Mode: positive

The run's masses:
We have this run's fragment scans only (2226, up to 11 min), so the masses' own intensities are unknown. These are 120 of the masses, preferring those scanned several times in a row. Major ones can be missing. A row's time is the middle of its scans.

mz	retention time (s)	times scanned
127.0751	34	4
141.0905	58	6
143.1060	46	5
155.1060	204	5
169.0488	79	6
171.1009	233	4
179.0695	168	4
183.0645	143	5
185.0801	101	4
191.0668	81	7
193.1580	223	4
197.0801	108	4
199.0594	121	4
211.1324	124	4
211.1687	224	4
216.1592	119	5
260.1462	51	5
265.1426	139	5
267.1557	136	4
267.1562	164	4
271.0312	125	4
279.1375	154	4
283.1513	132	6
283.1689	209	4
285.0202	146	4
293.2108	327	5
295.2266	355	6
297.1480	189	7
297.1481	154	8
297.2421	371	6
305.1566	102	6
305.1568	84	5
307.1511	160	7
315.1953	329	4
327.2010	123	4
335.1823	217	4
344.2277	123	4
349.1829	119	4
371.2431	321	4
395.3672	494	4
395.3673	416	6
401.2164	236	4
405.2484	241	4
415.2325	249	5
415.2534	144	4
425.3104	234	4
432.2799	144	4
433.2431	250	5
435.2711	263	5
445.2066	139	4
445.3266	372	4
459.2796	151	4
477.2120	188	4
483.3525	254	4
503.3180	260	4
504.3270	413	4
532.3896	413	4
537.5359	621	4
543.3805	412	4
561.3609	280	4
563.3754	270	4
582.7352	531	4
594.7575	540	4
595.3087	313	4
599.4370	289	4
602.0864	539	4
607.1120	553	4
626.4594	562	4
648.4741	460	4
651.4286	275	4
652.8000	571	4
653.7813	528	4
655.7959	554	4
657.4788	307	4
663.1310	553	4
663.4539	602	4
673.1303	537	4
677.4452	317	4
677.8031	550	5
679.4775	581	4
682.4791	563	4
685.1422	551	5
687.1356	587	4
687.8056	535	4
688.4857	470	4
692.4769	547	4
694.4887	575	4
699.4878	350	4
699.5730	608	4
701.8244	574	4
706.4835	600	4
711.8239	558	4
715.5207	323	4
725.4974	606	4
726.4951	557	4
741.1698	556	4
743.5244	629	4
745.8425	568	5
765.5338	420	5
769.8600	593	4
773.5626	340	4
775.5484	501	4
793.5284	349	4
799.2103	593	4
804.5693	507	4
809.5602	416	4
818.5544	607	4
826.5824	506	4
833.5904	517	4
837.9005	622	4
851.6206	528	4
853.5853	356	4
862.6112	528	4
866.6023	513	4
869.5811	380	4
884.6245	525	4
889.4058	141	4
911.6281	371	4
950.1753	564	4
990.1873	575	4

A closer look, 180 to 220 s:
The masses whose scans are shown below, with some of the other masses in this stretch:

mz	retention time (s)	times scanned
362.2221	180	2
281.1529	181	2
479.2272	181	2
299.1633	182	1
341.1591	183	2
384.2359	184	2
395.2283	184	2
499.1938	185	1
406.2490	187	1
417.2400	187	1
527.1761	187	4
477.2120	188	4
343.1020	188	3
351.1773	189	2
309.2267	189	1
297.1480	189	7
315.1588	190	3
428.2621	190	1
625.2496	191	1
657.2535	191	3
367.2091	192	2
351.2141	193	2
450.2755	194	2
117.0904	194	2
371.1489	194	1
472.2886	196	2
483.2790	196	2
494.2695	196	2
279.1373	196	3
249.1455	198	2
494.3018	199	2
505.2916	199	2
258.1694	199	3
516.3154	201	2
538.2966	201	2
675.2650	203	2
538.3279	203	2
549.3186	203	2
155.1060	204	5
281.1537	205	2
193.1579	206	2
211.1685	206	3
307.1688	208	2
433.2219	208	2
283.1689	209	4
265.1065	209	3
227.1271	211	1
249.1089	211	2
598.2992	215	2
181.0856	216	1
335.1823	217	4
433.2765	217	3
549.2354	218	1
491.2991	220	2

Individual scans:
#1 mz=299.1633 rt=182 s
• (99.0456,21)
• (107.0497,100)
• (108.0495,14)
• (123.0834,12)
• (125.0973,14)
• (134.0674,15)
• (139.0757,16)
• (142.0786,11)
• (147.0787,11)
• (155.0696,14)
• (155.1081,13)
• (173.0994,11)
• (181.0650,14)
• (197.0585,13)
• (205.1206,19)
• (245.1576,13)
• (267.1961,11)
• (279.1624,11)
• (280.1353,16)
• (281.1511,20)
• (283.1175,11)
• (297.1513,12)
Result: Ion formula C19H23O3+; adduct and structure open. A better scan would help confirm this.

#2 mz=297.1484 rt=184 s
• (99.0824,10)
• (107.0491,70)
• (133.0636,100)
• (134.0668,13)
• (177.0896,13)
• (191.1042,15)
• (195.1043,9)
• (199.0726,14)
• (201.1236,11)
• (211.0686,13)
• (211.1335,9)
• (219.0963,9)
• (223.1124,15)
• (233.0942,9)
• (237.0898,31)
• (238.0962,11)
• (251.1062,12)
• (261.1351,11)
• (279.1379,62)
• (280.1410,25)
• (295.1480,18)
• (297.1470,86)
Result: Ion formula C19H21O3+; adduct and structure open. (p = 0.99).
Annotated peaks:
107.0491: C7H7O+
133.0636: C9H9O+
177.0896: C11H13O2+
233.0942: C17H13O+
237.0898: C16H13O2+ loss of C3H8O
251.1062: C17H15O2+ loss of C2H6O
279.1379: C19H19O2+ loss of H2O
297.1470: C19H21O3+ (precursor)

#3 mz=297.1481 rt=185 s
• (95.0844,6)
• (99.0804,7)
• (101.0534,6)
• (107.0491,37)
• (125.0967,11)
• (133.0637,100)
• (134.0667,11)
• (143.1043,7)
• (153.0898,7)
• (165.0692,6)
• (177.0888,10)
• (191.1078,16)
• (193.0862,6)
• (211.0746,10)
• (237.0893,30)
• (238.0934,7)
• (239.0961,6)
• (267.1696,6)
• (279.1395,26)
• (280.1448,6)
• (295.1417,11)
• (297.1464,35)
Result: Ion formula C19H21O3+; adduct and structure open. (p = 1.00).
Annotated peaks:
95.0844: C7H11+
99.0804: C6H11O+
107.0491: C7H7O+
133.0637: C9H9O+
153.0898: C9H13O2+
165.0692: C13H9+
211.0746: C14H11O2+ loss of C5H10O
237.0893: C16H13O2+ loss of C3H8O
297.1464: C19H21O3+ (precursor)

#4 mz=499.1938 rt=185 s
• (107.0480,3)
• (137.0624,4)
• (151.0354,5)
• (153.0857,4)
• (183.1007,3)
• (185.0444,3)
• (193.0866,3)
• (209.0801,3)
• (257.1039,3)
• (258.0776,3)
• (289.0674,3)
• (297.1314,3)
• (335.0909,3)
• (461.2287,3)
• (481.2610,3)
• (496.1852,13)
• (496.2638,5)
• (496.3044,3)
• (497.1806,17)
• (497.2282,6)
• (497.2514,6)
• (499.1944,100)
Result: Tentative composition C25H32NaO9+. A better scan would help confirm this.

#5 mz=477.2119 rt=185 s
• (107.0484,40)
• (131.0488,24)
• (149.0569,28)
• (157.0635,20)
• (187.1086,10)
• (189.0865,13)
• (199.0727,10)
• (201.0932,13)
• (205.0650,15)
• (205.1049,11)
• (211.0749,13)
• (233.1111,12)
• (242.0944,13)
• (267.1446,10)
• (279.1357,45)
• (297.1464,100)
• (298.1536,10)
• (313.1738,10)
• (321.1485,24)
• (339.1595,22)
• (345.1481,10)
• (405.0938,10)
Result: Ion formula C25H33O9+; adduct and structure open. (p = 0.94).
Annotated peaks:
107.0484: C7H7O+
131.0488: C9H7O+
157.0635: C11H9O+
211.0749: C14H11O2+
279.1357: C19H19O2+
297.1464: C19H21O3+
345.1481: C23H21O3+
Ranked candidates for C25H32O9 [M+H]+:
Norcaesalpinin D, CC(=O)OC1C(OC(C)=O)C(C)(C)C2(O)CCC3C(=O)c4ccoc4CC3C2(C)C1OC(C)=O: 15%
CC(=O)OC1C2C(=O)c3ccoc3CC2C2(C)C(OC(C)=O)CCC(C)(C)C2(O)C1OC(C)=O: 5%
COC(=O)C1c2ccoc2CC2C1C(OC(C)=O)C(OC(C)=O)C1(O)C(C)(C)CCC(=O)C21C: 5%
something else: 75%

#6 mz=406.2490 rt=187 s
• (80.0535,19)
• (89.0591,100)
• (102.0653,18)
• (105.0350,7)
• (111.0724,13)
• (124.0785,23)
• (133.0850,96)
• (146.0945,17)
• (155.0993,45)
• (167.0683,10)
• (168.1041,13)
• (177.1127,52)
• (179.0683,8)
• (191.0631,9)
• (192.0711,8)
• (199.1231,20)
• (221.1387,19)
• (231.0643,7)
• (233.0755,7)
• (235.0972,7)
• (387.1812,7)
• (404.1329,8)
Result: Small ions: 102.0653 C3H8N3O+, 89.0591 C4H9O2+. No formula scored well. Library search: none.

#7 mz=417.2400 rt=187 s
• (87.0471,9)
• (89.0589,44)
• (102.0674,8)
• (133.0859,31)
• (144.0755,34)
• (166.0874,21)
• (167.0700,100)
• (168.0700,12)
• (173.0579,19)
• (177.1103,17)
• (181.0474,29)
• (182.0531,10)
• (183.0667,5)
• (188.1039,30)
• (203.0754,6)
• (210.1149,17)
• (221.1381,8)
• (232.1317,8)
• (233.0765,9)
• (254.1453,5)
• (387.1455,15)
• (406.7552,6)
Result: Small ions: 167.0700 C9H11O3+, 144.0755 C5H10N3O2+, 133.0859 C6H13O3+, 89.0589 C4H9O2+. No formula scored well. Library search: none.

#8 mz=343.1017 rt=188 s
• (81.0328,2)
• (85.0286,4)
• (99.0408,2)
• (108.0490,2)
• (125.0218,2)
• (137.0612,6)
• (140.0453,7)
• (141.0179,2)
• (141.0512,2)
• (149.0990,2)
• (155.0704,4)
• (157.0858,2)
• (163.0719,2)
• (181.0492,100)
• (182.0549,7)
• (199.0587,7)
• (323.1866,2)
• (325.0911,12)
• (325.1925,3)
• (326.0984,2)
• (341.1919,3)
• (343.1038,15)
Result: Tentatively COc1cc(C(=O)OCC2OC(O)C(O)C(O)C2O)cc(OC)c1O or a related isomer (C15H20O10, [M+H-H2O]+). (p = 0.59).
Annotated peaks:
85.0286: C4H5O2+
155.0704: C8H11O3+
181.0492: C9H9O4+
199.0587: C9H11O5+
325.0911: C15H17O8+ loss of H2O
343.1038: C15H19O9+ (precursor)

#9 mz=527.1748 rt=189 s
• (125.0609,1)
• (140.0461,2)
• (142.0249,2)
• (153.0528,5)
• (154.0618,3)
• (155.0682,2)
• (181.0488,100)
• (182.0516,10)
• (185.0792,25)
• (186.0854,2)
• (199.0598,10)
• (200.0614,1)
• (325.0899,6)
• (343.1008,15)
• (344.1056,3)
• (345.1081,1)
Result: Tentatively COc1cc(C(=O)OCC2OC(Oc3cc(OC)c(OC)c(OC)c3)C(O)C(O)C2O)cc(OC)c1O or a related isomer (C24H30O13, [M+H]+). (p = 0.53). Class: Tannins.
Annotated peaks:
181.0488: C9H9O4+
185.0792: C9H13O4+
199.0598: C9H11O5+
325.0899: C15H17O8+
343.1008: C15H19O9+
Ranked candidates for C24H30O13 [M+H]+:
COc1cc(C(=O)OCC2OC(Oc3cc(OC)c(OC)c(OC)c3)C(O)C(O)C2O)cc(OC)c1O: 12%
COc1cc(OC)c(OC2OC(COC(=O)c3cc(OC)c(O)c(OC)c3)C(O)C(O)C2O)c(OC)c1 (in silico): 4%
something else: 84%

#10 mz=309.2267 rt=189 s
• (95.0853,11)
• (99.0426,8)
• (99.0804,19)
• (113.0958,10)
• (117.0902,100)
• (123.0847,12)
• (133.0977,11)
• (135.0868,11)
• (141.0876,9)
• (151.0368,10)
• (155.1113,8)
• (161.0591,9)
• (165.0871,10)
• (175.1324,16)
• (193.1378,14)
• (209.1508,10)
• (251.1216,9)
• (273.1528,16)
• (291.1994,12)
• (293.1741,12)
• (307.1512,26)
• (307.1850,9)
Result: Tentative composition C15H33O6+. (p = 0.59).
Annotated peaks:
95.0853: C7H11+
99.0804: C6H11O+
113.0958: C7H13O+
117.0902: C6H13O2+
175.1324: C9H19O3+
Ranked candidates for C15H32O6 [M+H]+:
PPG (5), CC(O)COC(C)COC(C)COC(C)COC(C)CO: 22%
CC(O)COCC(C)OC(C)COCC(C)OC(C)CO: 6%
CC(O)COC(C)COCC(C)OCC(C)OCC(C)O: 5%
something else: 67%

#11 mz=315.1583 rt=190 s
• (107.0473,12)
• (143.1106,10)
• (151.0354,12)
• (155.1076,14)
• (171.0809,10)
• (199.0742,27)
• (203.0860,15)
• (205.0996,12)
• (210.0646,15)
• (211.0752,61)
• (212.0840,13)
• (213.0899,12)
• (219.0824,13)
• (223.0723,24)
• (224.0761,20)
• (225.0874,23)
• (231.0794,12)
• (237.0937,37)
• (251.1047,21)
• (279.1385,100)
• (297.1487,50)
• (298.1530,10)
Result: C19H23O4+; most likely C19H22O4 as [M+H]+. No structure assigned.

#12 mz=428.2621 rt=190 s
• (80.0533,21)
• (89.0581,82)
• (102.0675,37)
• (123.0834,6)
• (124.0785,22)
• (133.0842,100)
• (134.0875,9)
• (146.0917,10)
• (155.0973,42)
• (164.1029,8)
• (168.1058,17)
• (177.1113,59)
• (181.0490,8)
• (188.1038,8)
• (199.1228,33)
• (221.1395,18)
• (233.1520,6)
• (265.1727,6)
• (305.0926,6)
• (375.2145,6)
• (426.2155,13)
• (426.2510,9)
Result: Tentative composition C22H38NO7+. A better scan would help confirm this. Much of the strong signal is not assigned to this ion.

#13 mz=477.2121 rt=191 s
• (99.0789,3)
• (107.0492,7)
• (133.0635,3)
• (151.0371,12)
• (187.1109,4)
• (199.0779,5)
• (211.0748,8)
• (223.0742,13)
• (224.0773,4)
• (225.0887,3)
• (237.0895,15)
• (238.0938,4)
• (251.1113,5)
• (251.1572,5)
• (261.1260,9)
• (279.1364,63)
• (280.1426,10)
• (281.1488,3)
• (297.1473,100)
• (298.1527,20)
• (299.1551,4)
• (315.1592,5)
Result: C25H33O9+; most likely C25H32O9 as [M+H]+. No structure assigned. (p = 0.96).
Annotated peaks:
107.0492: C7H7O+
187.1109: C13H15O+
211.0748: C14H11O2+
223.0742: C15H11O2+
237.0895: C16H13O2+
251.1113: C10H19O7+
261.1260: C19H17O+
279.1364: C19H19O2+
297.1473: C19H21O3+
315.1592: C19H23O4+

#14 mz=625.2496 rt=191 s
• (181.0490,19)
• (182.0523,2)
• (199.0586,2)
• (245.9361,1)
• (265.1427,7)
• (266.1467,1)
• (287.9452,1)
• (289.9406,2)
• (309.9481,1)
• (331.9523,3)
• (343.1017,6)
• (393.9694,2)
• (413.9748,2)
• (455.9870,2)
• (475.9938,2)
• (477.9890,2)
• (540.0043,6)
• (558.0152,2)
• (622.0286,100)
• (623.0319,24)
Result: Tentative composition C30H41O14+. Much of the strong signal is not assigned to this ion.

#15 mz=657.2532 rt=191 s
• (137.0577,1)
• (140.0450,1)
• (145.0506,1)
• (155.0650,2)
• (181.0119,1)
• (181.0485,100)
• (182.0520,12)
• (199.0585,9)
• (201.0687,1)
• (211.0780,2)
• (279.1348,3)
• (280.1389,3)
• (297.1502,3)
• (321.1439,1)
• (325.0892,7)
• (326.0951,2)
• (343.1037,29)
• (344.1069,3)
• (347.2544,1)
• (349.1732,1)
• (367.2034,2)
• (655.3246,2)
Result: Tentative composition C34H41O13+. Another ion of the same compound would help confirm this. (p = 0.61).
Annotated peaks:
181.0485: C9H9O4+
199.0585: C9H11O5+
325.0892: C15H17O8+

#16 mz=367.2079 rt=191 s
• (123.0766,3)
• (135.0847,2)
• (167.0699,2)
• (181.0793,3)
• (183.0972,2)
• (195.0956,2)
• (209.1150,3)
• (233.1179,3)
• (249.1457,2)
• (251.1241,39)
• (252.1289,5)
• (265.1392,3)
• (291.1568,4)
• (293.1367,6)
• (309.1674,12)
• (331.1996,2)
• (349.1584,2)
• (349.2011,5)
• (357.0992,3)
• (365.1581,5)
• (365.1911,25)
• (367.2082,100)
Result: Ion formula C18H32NaO6+; adduct and structure open. A better scan would help confirm this.

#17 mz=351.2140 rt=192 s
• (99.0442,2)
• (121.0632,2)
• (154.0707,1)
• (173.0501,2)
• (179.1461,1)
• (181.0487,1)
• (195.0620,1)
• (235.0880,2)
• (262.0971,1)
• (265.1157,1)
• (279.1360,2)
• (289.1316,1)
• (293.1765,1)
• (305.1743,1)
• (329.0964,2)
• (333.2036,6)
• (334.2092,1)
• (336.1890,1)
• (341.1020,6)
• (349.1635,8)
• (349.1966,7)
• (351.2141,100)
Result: Tentative composition C18H32NaO5+. The call may need more than this one scan.

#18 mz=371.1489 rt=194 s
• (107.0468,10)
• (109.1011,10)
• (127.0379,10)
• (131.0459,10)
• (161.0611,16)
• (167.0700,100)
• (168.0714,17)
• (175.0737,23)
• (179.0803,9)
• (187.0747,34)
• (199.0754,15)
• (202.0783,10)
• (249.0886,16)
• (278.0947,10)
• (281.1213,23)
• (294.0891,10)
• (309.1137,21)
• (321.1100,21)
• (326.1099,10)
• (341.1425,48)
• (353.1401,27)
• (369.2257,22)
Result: Tentative composition C21H23O6+. A better scan would help confirm this.

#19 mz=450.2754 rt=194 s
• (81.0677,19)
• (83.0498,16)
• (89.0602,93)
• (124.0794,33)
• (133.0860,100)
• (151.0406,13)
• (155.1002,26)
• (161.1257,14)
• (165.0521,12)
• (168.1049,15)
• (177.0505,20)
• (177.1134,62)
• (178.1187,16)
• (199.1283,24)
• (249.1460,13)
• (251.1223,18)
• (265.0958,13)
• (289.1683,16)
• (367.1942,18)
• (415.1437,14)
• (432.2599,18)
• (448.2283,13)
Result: Small ions: 133.0860 C6H13O3+. No formula scored well. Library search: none.

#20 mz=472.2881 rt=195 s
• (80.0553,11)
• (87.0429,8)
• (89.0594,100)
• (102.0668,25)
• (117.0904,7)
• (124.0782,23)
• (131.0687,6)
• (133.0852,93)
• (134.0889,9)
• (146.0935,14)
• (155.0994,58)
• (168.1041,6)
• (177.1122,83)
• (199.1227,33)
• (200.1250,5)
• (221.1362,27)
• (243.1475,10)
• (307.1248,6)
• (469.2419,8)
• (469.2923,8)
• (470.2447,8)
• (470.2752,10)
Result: Tentative composition C24H42NO8+. A better scan would help confirm this. (p = 0.65).
Annotated peaks:
87.0429: C4H7O2+
89.0594: C4H9O2+
117.0904: C6H13O2+
133.0852: C6H13O3+
177.1122: C8H17O4+

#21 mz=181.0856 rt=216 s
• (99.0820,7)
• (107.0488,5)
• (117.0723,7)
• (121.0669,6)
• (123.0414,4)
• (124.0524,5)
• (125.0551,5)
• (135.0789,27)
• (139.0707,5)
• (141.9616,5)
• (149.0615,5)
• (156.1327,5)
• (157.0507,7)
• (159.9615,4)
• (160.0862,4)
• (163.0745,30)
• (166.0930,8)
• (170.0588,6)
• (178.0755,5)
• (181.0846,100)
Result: Ion formula C10H13O3+; adduct and structure open.

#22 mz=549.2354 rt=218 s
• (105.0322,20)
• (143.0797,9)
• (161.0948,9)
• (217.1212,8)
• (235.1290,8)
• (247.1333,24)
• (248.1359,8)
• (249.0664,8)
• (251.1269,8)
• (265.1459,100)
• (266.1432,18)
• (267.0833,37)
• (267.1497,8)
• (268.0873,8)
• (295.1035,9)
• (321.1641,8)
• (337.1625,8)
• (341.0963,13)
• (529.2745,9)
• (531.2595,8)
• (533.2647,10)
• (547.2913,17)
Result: Tentative composition C28H37O11+. A better scan would help confirm this.

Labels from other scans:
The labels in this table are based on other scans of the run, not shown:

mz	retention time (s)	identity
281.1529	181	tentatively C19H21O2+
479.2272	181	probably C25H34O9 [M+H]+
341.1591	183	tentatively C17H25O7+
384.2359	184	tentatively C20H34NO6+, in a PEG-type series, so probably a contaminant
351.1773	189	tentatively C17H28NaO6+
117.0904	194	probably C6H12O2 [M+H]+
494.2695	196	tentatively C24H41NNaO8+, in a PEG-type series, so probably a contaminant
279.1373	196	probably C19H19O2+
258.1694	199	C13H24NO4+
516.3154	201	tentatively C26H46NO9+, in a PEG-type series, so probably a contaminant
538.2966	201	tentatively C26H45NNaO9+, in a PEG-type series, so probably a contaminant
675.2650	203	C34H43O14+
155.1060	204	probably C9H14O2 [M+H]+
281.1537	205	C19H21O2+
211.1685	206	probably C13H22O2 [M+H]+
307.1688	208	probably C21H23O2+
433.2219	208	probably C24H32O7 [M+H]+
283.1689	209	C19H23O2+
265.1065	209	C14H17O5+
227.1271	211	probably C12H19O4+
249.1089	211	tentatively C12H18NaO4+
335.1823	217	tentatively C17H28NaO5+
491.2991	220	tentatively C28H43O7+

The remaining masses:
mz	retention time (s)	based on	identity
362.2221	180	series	probably an ethoxylated polymer, in a series with steps of C2H4O
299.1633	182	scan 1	probably C19H23O3+
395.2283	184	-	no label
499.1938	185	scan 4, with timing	probably [M+Na]+ of the molecule that gives 477.2120 (C25H32O9)
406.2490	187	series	probably an ethoxylated polymer, in a series with steps of C2H4O
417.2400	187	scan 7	no label
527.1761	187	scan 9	tentatively COc1cc(C(=O)OCC2OC(Oc3cc(OC)c(OC)c(OC)c3)C(O)C(O)C2O)cc(OC)c1O or an isomer, C24H30O13 [M+H]+
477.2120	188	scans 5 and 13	probably C25H32O9 [M+H]+
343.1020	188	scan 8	tentatively COc1cc(C(=O)OCC2OC(O)C(O)C(O)C2O)cc(OC)c1O or an isomer, C15H20O10 [M+H-H2O]+
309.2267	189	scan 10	tentatively C15H33O6+
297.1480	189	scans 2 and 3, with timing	probably [M+H-H2O]+ of the molecule that gives 315.1588 (C19H22O4)
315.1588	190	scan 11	probably C19H22O4 [M+H]+
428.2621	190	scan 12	tentatively C22H38NO7+ (the spectrum may be mixed), in a PEG-type series, so probably a contaminant
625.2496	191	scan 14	tentatively C30H41O14+ (the spectrum may be mixed)
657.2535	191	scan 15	tentatively C34H41O13+
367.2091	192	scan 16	probably C18H32NaO6+
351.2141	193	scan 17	tentatively C18H32NaO5+
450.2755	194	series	probably an ethoxylated polymer, in a series with steps of C2H4O
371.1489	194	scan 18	tentatively C21H23O6+
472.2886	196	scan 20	tentatively C24H42NO8+, in a PEG-type series, so probably a contaminant
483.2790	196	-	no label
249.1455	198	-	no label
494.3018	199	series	probably an ethoxylated polymer, in a series with steps of C2H4O
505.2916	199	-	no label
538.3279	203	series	probably an ethoxylated polymer, in a series with steps of C2H4O
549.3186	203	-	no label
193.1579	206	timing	probably [M+H-H2O]+ of the molecule that gives 211.1685 (C13H22O2)
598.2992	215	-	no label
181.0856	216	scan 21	probably C10H13O3+
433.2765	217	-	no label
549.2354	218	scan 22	tentatively C28H37O11+

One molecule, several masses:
- At 188 s, 2 masses probably come from one molecule, C25H32O9: 477.2120 [M+H]+ and 499.1938 [M+Na]+.
- At 190 s, 2 masses probably come from one molecule, C19H22O4: 315.1588 [M+H]+ and 297.1480 [M+H-H2O]+.
- At 206 s, 2 masses probably come from one molecule, C13H22O2: 211.1685 [M+H]+ and 193.1579 [M+H-H2O]+.